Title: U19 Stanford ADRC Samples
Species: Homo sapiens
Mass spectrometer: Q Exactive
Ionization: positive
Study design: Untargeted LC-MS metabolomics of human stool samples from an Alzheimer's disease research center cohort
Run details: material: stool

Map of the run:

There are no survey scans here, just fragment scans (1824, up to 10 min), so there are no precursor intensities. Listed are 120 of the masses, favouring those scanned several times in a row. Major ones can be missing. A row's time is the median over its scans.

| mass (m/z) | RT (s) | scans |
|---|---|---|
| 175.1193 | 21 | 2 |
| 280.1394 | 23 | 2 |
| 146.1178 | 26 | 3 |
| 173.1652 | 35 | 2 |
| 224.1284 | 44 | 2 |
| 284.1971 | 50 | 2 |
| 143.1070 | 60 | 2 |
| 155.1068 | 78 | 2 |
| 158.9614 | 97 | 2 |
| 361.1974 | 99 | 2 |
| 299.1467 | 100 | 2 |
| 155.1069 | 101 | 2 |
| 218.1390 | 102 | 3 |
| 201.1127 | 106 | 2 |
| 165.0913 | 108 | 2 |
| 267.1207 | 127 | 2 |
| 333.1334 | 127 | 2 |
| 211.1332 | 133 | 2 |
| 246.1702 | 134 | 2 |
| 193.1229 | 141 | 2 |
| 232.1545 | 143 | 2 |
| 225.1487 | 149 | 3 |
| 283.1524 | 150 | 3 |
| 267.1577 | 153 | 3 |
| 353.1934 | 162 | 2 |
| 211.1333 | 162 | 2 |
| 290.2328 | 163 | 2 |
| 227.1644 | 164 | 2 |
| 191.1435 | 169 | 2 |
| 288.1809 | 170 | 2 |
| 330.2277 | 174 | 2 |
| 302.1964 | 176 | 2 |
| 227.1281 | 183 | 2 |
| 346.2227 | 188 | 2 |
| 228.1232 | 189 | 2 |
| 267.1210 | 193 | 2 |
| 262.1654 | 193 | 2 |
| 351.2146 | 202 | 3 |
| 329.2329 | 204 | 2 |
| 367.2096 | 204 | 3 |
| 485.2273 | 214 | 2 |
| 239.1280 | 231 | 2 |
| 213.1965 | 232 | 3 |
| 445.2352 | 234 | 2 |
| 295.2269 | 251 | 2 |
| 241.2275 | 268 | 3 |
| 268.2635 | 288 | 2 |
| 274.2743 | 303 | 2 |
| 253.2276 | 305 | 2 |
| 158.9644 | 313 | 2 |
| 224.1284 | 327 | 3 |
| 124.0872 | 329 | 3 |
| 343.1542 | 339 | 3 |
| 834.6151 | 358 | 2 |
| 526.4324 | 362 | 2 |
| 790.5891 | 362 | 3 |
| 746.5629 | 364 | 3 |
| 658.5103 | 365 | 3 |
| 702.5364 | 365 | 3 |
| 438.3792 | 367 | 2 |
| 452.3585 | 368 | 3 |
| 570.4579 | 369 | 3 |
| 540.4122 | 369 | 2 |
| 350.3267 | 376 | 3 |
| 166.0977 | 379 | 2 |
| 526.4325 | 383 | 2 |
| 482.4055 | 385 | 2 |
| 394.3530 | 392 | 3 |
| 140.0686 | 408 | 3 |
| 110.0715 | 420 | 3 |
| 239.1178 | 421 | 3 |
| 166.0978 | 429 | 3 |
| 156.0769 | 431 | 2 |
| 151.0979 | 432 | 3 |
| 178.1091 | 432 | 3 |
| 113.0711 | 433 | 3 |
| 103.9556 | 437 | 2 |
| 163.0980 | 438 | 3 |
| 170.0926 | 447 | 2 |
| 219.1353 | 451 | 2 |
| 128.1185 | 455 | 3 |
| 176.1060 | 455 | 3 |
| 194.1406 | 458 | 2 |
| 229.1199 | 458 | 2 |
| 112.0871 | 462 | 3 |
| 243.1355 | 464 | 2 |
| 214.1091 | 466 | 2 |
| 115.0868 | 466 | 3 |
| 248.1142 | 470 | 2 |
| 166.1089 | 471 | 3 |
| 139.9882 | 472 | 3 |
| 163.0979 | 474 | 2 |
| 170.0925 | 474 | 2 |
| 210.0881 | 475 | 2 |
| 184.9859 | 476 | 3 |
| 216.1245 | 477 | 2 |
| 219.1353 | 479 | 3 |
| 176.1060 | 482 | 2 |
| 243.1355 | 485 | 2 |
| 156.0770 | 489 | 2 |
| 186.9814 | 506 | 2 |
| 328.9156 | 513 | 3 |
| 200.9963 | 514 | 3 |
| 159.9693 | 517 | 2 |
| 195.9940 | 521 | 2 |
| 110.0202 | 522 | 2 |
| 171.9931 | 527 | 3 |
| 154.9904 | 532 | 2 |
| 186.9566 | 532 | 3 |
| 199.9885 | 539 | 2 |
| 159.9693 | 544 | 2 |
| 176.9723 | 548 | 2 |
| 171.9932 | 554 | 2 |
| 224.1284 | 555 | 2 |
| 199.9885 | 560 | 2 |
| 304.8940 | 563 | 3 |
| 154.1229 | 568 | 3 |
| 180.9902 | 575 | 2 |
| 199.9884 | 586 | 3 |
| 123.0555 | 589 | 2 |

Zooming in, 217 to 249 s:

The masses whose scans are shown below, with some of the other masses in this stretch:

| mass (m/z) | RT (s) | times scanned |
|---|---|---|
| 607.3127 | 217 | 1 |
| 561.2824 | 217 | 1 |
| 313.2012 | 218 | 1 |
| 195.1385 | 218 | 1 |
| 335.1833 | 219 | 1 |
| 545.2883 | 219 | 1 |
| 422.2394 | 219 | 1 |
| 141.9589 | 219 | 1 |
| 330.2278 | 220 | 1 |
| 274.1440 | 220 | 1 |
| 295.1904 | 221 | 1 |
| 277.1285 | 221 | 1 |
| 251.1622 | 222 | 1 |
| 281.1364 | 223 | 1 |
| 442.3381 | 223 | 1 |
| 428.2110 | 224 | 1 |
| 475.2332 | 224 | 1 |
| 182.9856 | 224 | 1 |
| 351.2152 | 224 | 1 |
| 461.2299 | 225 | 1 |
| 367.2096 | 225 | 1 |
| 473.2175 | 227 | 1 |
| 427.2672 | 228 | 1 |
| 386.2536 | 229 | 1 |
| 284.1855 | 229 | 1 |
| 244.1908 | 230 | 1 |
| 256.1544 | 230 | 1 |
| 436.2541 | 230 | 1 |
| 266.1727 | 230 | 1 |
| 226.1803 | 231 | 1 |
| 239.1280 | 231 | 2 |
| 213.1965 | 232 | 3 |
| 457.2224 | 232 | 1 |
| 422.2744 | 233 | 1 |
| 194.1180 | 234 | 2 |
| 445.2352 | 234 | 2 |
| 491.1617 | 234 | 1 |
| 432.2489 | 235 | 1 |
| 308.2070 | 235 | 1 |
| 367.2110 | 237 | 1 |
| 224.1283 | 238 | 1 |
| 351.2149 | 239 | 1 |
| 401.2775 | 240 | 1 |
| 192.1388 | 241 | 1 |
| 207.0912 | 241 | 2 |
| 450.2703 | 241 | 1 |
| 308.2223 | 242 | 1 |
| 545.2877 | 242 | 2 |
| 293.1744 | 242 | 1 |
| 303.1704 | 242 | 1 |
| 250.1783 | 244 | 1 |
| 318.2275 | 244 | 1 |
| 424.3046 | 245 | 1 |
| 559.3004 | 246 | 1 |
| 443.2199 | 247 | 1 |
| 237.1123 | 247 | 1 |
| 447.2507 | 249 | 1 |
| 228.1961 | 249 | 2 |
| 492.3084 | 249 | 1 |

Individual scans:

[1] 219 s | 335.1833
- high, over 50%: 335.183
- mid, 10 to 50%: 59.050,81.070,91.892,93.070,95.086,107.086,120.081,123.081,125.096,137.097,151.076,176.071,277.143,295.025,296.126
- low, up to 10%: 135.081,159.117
By mass alone: 159.117 C12H15+, 151.076 C9H11O2+, 137.097 C9H13O+, 135.081 C9H11O+, 125.096 C8H13O+, 123.081 C8H11O+, 120.081 C8H10N+, 107.086 C8H11+, 95.086 C7H11+, 93.070 C7H9+, 81.070 C6H9+, 59.050 C3H7O+. Possible markers: 120.081 (phenylalanine immonium). Formula: undetermined. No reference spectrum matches.

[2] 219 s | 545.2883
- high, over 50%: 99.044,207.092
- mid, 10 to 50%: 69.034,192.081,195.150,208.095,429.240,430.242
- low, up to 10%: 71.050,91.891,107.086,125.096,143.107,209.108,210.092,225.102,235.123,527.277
By mass alone: 143.107 C8H15O2+, 125.096 C8H13O+, 107.086 C8H11+, 99.044 C5H7O2+, 71.050 C4H7O+, 69.034 C4H5O+. Formula: undetermined. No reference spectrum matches.

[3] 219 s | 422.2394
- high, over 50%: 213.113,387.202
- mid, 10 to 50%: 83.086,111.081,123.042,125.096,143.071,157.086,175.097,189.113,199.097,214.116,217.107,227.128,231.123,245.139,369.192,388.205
Tentative composition C19H36NO9+.
Fragment ions: m/z 387.202 C19H31O8+ (loss of H2O + NH3) | m/z 369.192 C19H29O7+ (loss of 2 H2O + NH3) | m/z 245.139 C12H21O5+ (loss of C7H15NO4) | m/z 231.123 C11H19O5+ (loss of C8H17NO4) | m/z 227.128 C12H19O4+ (loss of C7H17NO5) | m/z 217.107 C10H17O5+ | m/z 213.113 C11H17O4+ | m/z 199.097 C10H15O4+ | m/z 189.113 C9H17O4+ | m/z 175.097 C8H15O4+ | m/z 157.086 C8H13O3+ | m/z 143.071 C7H11O3+ | m/z 125.096 C8H13O+ | m/z 111.081 C7H11O+ | m/z 83.086 C6H11+

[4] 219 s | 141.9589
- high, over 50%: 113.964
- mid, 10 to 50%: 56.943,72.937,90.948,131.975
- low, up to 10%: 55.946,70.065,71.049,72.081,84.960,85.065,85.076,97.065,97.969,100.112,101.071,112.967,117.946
Likely inorganic or metal-containing ion.

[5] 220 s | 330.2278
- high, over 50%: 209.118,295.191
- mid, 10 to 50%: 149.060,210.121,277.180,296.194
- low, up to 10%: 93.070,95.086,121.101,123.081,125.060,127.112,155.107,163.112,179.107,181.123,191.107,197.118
Ion C17H32NO5+, likely [M+NH4]+ of C17H28O5; structure open. Much of the strong signal is not assigned to this ion.

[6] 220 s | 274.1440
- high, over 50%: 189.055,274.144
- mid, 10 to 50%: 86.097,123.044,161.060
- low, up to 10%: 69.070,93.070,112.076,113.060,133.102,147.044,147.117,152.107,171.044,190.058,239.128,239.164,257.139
[M+H]+ of C16H19NO3; best candidate, uncertain: O=C(C=CC=Cc1ccc(O)c(O)c1)N1CCCCC1.
Candidates for C16H19NO3 [M+H]+, with the chance of each: O=C(C=CC=Cc1ccc(O)c(O)c1)N1CCCCC1: 0.58 | not listed: 0.42
Fragment ions: m/z 274.144 C16H20NO3+ precursor | m/z 189.055 C11H9O3+ (loss of C5H11N) | m/z 161.060 C10H9O2+ (loss of C6H11NO) | m/z 152.107 C9H14NO+ (loss of C7H6O2) | m/z 147.117 C11H15+ (loss of C5H5NO3) | m/z 147.044 C9H7O2+ (loss of C7H13NO) | m/z 133.102 C10H13+ (loss of C6H7NO3) | m/z 123.044 C7H7O2+ (loss of C9H13NO) | m/z 113.060 C6H9O2+ (loss of C10H11NO) | m/z 112.076 C6H10NO+ (loss of C10H10O2) | m/z 93.070 C7H9+ (loss of C9H11NO3) | m/z 86.097 C5H12N+ (loss of C11H8O3)

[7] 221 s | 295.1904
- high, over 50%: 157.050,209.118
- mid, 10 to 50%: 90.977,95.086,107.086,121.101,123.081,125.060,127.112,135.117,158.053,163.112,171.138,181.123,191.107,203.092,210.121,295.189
Appears at about the same time as scan 5, and the two masses fit one molecule, C17H28O5, as [M+NH4]+ there and [M+H-H2O]+ here. That would make the ion C17H27O4+.
Fragment ions: m/z 295.189 C17H27O4+ precursor | m/z 209.118 C12H17O3+ (loss of C5H10O) | m/z 191.107 C12H15O2+ (loss of C5H12O2) | m/z 181.123 C11H17O2+ (loss of C6H10O2) | m/z 171.138 C10H19O2+ (loss of C7H8O2) | m/z 163.112 C11H15O+ (loss of C6H12O3) | m/z 157.050 C7H9O4+ (loss of C10H18) | m/z 135.117 C10H15+ (loss of C7H12O4) | m/z 127.112 C8H15O+ (loss of C9H12O3) | m/z 125.060 C7H9O2+ (loss of C10H18O2) | m/z 123.081 C8H11O+ (loss of C9H16O3) | m/z 121.101 C9H13+ (loss of C8H14O4) | m/z 107.086 C8H11+ (loss of C9H16O4) | m/z 95.086 C7H11+

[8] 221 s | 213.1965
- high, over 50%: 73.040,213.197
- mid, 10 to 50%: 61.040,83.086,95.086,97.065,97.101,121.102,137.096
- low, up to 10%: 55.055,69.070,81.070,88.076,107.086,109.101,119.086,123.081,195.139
Ion C12H25N2O+, likely [M+H]+ of C12H24N2O; structure open.
Fragment ions: m/z 213.197 C12H25N2O+ precursor | m/z 121.102 C9H13+ | m/z 109.101 C8H13+ (loss of C4H12N2O) | m/z 107.086 C8H11+ | m/z 97.101 C7H13+ (loss of C5H12N2O) | m/z 97.065 C6H9O+ (loss of C6H16N2) | m/z 95.086 C7H11+ (loss of C5H14N2O) | m/z 88.076 C4H10NO+ (loss of C8H15N) | m/z 83.086 C6H11+ (loss of C6H14N2O) | m/z 81.070 C6H9+ (loss of C6H16N2O) | m/z 73.040 C2H5N2O+ (loss of C10H20) | m/z 69.070 C5H9+ (loss of C7H16N2O) | m/z 55.055 C4H7+ (loss of C8H18N2O)

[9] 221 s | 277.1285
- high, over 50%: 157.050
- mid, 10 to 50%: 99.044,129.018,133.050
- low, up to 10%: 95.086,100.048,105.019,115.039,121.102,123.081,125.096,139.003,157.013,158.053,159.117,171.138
[M+H]+ of C12H20O7; probably Triethyl citrate, CCOC(=O)CC(O)(CC(=O)OCC)C(=O)OCC or a near isomer.
Candidates for C12H20O7 [M+H]+, with the chance of each: Triethyl citrate, CCOC(=O)CC(O)(CC(=O)OCC)C(=O)OCC: 0.36 | not listed: 0.64
Fragment ions: m/z 171.138 C10H19O2+ (loss of C2H2O5) | m/z 157.050 C7H9O4+ (loss of C5H12O3) | m/z 133.050 C5H9O4+ (loss of C7H12O3) | m/z 129.018 C5H5O4+ (loss of C7H16O3) | m/z 125.096 C8H13O+ (loss of C4H8O6) | m/z 105.019 C3H5O4+ (loss of C9H16O3) | m/z 99.044 C5H7O2+ (loss of C7H14O5)

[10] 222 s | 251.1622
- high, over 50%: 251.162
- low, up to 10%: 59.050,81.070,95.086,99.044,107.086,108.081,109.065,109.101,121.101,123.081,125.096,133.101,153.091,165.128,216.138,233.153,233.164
Tentative composition C13H24NaO3+. A better scan would help confirm this.
Fragment ions: m/z 251.162 C13H24NaO3+ precursor | m/z 165.128 C11H17O+ | m/z 153.091 C9H13O2+ | m/z 133.101 C10H13+ | m/z 125.096 C8H13O+ (loss of C5H11NaO2) | m/z 123.081 C8H11O+ | m/z 121.101 C9H13+ | m/z 109.101 C8H13+ (loss of C5H11NaO3) | m/z 109.065 C7H9O+ | m/z 107.086 C8H11+ | m/z 99.044 C5H7O2+ (loss of C8H17NaO) | m/z 95.086 C7H11+ (loss of C6H13NaO3) | m/z 81.070 C6H9+ (loss of C7H15NaO3) | m/z 59.050 C3H7O+ (loss of C10H17NaO2)

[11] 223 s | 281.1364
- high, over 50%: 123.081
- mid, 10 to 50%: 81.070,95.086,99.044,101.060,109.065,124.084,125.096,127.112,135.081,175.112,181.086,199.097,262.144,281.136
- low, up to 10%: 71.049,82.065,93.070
By mass alone: 127.112 C8H15O+, 125.096 C8H13O+, 123.081 C8H11O+, 109.065 C7H9O+, 101.060 C5H9O2+, 99.044 C5H7O2+, 95.086 C7H11+, 93.070 C7H9+, 82.065 C5H8N+, 81.070 C6H9+, 71.049 C4H7O+. Formula candidates: C13H22NaO5+ 0.08. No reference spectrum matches.

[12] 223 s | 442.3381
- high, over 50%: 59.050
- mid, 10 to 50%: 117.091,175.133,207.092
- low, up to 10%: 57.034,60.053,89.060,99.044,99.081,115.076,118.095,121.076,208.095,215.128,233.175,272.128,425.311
[M+NH4]+ of C21H44O8; best candidate, uncertain: PPG (7), CC(O)COC(C)COC(C)COC(C)COC(C)COC(C)COC(C)CO. Likely class: Organooxygen compounds.
Candidates for C21H44O8 [M+NH4]+, with the chance of each: PPG (7), CC(O)COC(C)COC(C)COC(C)COC(C)COC(C)COC(C)CO: 0.69 | CC(O)COCC(C)OCC(C)OCC(C)OCC(C)OCC(C)OCC(C)O: 0.05 | not listed: 0.26
Fragment ions: m/z 175.133 C9H19O3+ | m/z 117.091 C6H13O2+ | m/z 59.050 C3H7O+ | m/z 57.034 C3H5O+

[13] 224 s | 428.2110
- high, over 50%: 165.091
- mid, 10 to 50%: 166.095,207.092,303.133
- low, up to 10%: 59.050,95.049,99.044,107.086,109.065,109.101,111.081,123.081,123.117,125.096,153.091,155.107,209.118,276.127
Ion C21H34NO6S+, likely [M+H]+ of C21H33NO6S; structure open.
Candidates for C21H33NO6S [M+H]+, with the chance of each: Cc1c(C)c2c(c(C)c1O)CCC(C)(CCCC(C)C(=O)NCCS(=O)(=O)O)O2 (in silico): 0.11 | not listed: 0.89
Fragment ions: m/z 276.127 C12H22NO4S+ (loss of C9H12O2) | m/z 209.118 C12H17O3+ | m/z 165.091 C10H13O2+ | m/z 155.107 C9H15O2+ | m/z 153.091 C9H13O2+ | m/z 125.096 C8H13O+ | m/z 123.117 C9H15+ | m/z 123.081 C8H11O+ | m/z 111.081 C7H11O+ | m/z 109.101 C8H13+ | m/z 109.065 C7H9O+ | m/z 107.086 C8H11+ | m/z 99.044 C5H7O2+ | m/z 95.049 C6H7O+ | m/z 59.050 C3H7O+

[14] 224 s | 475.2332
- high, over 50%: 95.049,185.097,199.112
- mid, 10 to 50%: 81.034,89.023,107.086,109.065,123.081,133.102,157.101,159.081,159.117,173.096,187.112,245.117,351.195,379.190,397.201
Ion C26H35O8+, likely [M+H]+ of C26H34O8; structure open.
Fragment ions: m/z 397.201 C24H29O5+ (loss of C2H6O3) | m/z 379.190 C24H27O4+ | m/z 351.195 C23H27O3+ (loss of C3H8O5) | m/z 245.117 C15H17O3+ | m/z 199.112 C14H15O+ | m/z 187.112 C13H15O+ | m/z 185.097 C13H13O+ | m/z 173.096 C12H13O+ | m/z 159.117 C12H15+ | m/z 159.081 C11H11O+ | m/z 157.101 C12H13+ | m/z 133.102 C10H13+ | m/z 123.081 C8H11O+ | m/z 109.065 C7H9O+ | m/z 107.086 C8H11+ | m/z 95.049 C6H7O+ | m/z 89.023 C3H5O3+ | m/z 81.034 C5H5O+

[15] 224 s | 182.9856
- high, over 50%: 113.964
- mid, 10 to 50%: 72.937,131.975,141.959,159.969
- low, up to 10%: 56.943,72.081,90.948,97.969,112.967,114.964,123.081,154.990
Likely inorganic or metal-containing ion.

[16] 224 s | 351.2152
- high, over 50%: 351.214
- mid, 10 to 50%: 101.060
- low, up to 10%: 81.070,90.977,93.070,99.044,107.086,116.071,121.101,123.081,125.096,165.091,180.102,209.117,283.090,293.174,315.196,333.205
Losses from the precursor: H2O to 333.205. By mass alone: 125.096 C8H13O+, 123.081 C8H11O+, 121.101 C9H13+, 116.071 C5H10NO2+, 107.086 C8H11+, 101.060 C5H9O2+, 99.044 C5H7O2+, 93.070 C7H9+, 81.070 C6H9+. Formula: undetermined. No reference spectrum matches.

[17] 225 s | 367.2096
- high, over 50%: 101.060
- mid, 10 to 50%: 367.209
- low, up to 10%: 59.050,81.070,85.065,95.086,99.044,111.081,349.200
Ion C18H32NaO6+, likely [M+Na]+ of C18H32O6; structure open.
Fragment ions: m/z 367.209 C18H32NaO6+ precursor | m/z 101.060 C5H9O2+ | m/z 59.050 C3H7O+

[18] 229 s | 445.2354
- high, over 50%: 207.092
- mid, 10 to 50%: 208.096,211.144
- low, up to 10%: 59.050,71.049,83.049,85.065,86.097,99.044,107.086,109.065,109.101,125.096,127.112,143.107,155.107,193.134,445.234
Ion C25H29N6O2+, likely [M+H]+ of C25H28N6O2; structure open. Likely class: Benzene and substituted derivatives.
Candidates for C25H28N6O2 [M+H]+, with the chance of each: CCCc1nc(C(C)(C)O)c(C(C)=O)n1Cc1ccc(-c2ccccc2-c2nn[nH]n2)cc1: 0.06 | CCCCc1nc(CCC)n(Cc2ccc(-c3ccccc3-c3nn[nH]n3)cc2)c1C(=O)O: 0.05 | not listed: 0.89
Fragment ions: m/z 445.234 C25H29N6O2+ precursor | m/z 211.144 C11H19N2O2+ | m/z 207.092 C14H11N2+ | m/z 143.107 C8H15O2+ | m/z 127.112 C8H15O+ | m/z 125.096 C8H13O+ | m/z 109.101 C8H13+ | m/z 109.065 C7H9O+ | m/z 107.086 C8H11+ | m/z 99.044 C5H7O2+ | m/z 86.097 C5H12N+ | m/z 71.049 C4H7O+ | m/z 59.050 C3H7O+

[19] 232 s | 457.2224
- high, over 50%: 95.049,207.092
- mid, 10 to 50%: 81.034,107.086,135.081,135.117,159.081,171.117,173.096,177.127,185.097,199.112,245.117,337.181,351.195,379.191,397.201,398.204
Ion C26H33O7+, likely [M+H]+ of C26H32O7; structure open.
Fragment ions: m/z 397.201 C24H29O5+ (loss of C2H4O2) | m/z 379.191 C24H27O4+ (loss of C2H6O3) | m/z 351.195 C23H27O3+ (loss of C3H6O4) | m/z 337.181 C22H25O3+ (loss of C4H8O4) | m/z 245.117 C15H17O3+ | m/z 199.112 C14H15O+ | m/z 185.097 C13H13O+ | m/z 177.127 C12H17O+ | m/z 173.096 C12H13O+ | m/z 171.117 C13H15+ | m/z 159.081 C11H11O+ | m/z 135.117 C10H15+ | m/z 135.081 C9H11O+ | m/z 107.086 C8H11+ | m/z 95.049 C6H7O+ | m/z 81.034 C5H5O+

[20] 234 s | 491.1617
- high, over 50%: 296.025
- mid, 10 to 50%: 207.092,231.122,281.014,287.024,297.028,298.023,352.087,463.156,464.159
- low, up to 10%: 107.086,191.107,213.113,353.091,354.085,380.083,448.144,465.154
By mass alone: 107.086 C8H11+. Formula: undetermined. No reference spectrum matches.

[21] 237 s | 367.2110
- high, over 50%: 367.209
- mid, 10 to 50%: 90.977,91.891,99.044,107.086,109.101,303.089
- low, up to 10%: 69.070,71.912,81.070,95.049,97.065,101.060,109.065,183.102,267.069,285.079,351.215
By mass alone: 109.101 C8H13+, 109.065 C7H9O+, 107.086 C8H11+, 101.060 C5H9O2+, 99.044 C5H7O2+, 97.065 C6H9O+, 95.049 C6H7O+, 81.070 C6H9+, 69.070 C5H9+. Formula: undetermined. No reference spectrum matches.

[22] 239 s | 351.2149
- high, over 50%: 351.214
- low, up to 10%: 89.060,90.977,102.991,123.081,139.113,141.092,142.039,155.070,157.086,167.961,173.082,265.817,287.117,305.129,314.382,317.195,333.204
Tentative composition C18H32NaO5+. Another ion of the same compound would help confirm this.

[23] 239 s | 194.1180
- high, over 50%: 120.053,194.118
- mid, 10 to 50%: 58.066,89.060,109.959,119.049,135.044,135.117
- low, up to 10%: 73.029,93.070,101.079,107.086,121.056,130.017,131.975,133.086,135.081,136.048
Ion C11H16NO2+, likely [M+H]+ of C11H15NO2; structure open. A better scan would help confirm this.
Fragment ions: m/z 194.118 C11H16NO2+ precursor | m/z 135.117 C10H15+ (loss of CHNO2) | m/z 135.081 C9H11O+ (loss of C2H5NO) | m/z 135.044 C8H7O2+ (loss of C3H9N) | m/z 119.049 C8H7O+ (loss of C3H9NO) | m/z 107.086 C8H11+ (loss of C3H5NO2) | m/z 93.070 C7H9+ (loss of C4H7NO2) | m/z 73.029 C3H5O2+ (loss of C8H11N) | m/z 58.066 C3H8N+ (loss of C8H8O2)

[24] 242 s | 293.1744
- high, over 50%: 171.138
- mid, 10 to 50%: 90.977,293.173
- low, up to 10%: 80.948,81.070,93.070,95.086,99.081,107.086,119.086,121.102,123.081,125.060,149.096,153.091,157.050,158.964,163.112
Composition C17H25O4+; not identified further. May be an in-source fragment.
Fragment ions: m/z 293.173 C17H25O4+ precursor | m/z 171.138 C10H19O2+ (loss of C7H6O2) | m/z 163.112 C11H15O+ (loss of C6H10O3) | m/z 157.050 C7H9O4+ (loss of C10H16) | m/z 153.091 C9H13O2+ (loss of C8H12O2) | m/z 149.096 C10H13O+ (loss of C7H12O3) | m/z 125.060 C7H9O2+ (loss of C10H16O2) | m/z 123.081 C8H11O+ (loss of C9H14O3) | m/z 121.102 C9H13+ (loss of C8H12O4) | m/z 119.086 C9H11+ (loss of C8H14O4) | m/z 107.086 C8H11+ (loss of C9H14O4) | m/z 99.081 C6H11O+ (loss of C11H14O3) | m/z 95.086 C7H11+ (loss of C10H14O4) | m/z 93.070 C7H9+ | m/z 81.070 C6H9+

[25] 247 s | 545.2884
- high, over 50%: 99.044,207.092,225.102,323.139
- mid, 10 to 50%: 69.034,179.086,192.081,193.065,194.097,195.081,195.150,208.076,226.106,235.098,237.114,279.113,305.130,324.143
Ion C30H37N6O4+, likely [M+H]+ of C30H36N6O4; structure open.
Fragment ions: m/z 323.139 C19H19N2O3+ | m/z 305.130 C19H17N2O2+ | m/z 279.113 C17H15N2O2+ | m/z 237.114 C14H13N4+ | m/z 235.098 C14H11N4+ | m/z 225.102 C14H13N2O+ | m/z 208.076 C14H10NO+ | m/z 207.092 C14H11N2+ | m/z 195.150 C11H19N2O+ | m/z 195.081 C14H11O+ | m/z 194.097 C14H12N+ | m/z 193.065 C14H9O+ | m/z 192.081 C14H10N+ | m/z 179.086 C14H11+ | m/z 99.044 C5H7O2+ | m/z 69.034 C4H5O+

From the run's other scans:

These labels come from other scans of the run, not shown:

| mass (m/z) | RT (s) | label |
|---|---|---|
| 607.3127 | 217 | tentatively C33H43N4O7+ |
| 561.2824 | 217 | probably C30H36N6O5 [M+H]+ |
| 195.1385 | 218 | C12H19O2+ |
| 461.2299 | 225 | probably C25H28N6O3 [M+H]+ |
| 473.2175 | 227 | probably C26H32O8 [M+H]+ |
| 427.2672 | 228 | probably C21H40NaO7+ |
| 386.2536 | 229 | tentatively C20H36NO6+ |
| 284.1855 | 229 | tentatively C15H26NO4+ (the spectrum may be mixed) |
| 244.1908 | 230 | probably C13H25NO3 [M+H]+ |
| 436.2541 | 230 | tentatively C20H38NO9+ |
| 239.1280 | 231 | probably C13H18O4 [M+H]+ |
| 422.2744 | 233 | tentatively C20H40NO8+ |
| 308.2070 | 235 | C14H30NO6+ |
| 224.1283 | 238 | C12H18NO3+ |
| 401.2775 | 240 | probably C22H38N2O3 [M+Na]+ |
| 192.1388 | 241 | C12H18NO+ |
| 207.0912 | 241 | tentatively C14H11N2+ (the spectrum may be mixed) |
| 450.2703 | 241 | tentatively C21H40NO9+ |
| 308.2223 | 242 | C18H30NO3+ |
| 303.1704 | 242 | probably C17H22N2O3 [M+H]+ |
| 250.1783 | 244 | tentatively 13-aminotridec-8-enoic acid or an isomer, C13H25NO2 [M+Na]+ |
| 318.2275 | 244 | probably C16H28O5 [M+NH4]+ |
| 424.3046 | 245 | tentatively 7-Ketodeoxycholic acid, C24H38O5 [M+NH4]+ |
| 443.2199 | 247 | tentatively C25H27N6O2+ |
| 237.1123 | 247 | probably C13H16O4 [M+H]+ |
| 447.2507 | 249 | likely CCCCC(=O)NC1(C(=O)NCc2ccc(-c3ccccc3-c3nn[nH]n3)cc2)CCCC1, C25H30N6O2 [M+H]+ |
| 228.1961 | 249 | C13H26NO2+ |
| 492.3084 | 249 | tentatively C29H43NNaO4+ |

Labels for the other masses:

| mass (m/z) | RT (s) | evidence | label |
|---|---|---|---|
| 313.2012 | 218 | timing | probably [M+H]+ of the molecule that gives 330.2278 (C17H28O5) |
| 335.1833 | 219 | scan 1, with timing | probably [M+Na]+ of the molecule that gives 330.2278 (C17H28O5) |
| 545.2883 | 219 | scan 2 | no label |
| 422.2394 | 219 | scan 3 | tentatively C19H36NO9+ |
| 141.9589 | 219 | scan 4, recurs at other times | probably an inorganic or metal-containing ion (perhaps background, or a peak's tail) |
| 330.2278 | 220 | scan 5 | probably C17H28O5 [M+NH4]+ (the spectrum may be mixed) |
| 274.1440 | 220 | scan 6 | tentatively O=C(C=CC=Cc1ccc(O)c(O)c1)N1CCCCC1, C16H19NO3 [M+H]+ |
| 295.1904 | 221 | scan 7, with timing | probably [M+H-H2O]+ of the molecule that gives 330.2278 (C17H28O5) |
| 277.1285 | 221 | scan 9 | likely Triethyl citrate or an isomer, C12H20O7 [M+H]+, usually a lab contaminant |
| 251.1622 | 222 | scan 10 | tentatively C13H24NaO3+ |
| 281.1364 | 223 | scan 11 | no label |
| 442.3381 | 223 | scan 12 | tentatively PPG (7), C21H44O8 [M+NH4]+, usually a lab contaminant |
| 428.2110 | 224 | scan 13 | probably C21H33NO6S [M+H]+ |
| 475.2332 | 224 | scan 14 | probably C26H34O8 [M+H]+ |
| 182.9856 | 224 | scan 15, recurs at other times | probably an inorganic or metal-containing ion (perhaps background, or a peak's tail) |
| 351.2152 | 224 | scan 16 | no label |
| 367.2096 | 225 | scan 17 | probably C18H32O6 [M+Na]+ |
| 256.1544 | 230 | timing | probably [M+NH4]+ of the molecule that gives 239.1280 (C13H18O4) |
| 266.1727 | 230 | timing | probably [M+Na]+ of the molecule that gives 244.1908 (C13H25NO3) |
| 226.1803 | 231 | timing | probably [M+H-H2O]+ of the molecule that gives 244.1908 (C13H25NO3) |
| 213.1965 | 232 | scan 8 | probably C12H24N2O [M+H]+ |
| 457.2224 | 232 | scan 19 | probably C26H32O7 [M+H]+ |
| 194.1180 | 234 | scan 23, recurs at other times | probably C11H15NO2 [M+H]+ (perhaps background, or a peak's tail) |
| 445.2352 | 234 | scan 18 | probably C25H28N6O2 [M+H]+ |
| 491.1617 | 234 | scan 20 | no label |
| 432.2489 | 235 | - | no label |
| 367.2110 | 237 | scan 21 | no label |
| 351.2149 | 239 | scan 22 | tentatively C18H32NaO5+ |
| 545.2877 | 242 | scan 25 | probably C30H36N6O4 [M+H]+ |
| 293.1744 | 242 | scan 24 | probably C17H25O4+ |
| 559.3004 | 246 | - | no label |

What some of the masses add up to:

- At 220 s, 4 masses probably come from one molecule, C17H28O5: 330.2278 [M+NH4]+, 313.2012 [M+H]+, 335.1833 [M+Na]+ and 295.1904 [M+H-H2O]+.
- At 230 s, 3 masses probably come from one molecule, C13H25NO3: 244.1908 [M+H]+, 266.1727 [M+Na]+ and 226.1803 [M+H-H2O]+.
- At 231 s, 2 masses probably come from one molecule, C13H18O4: 239.1280 [M+H]+ and 256.1544 [M+NH4]+.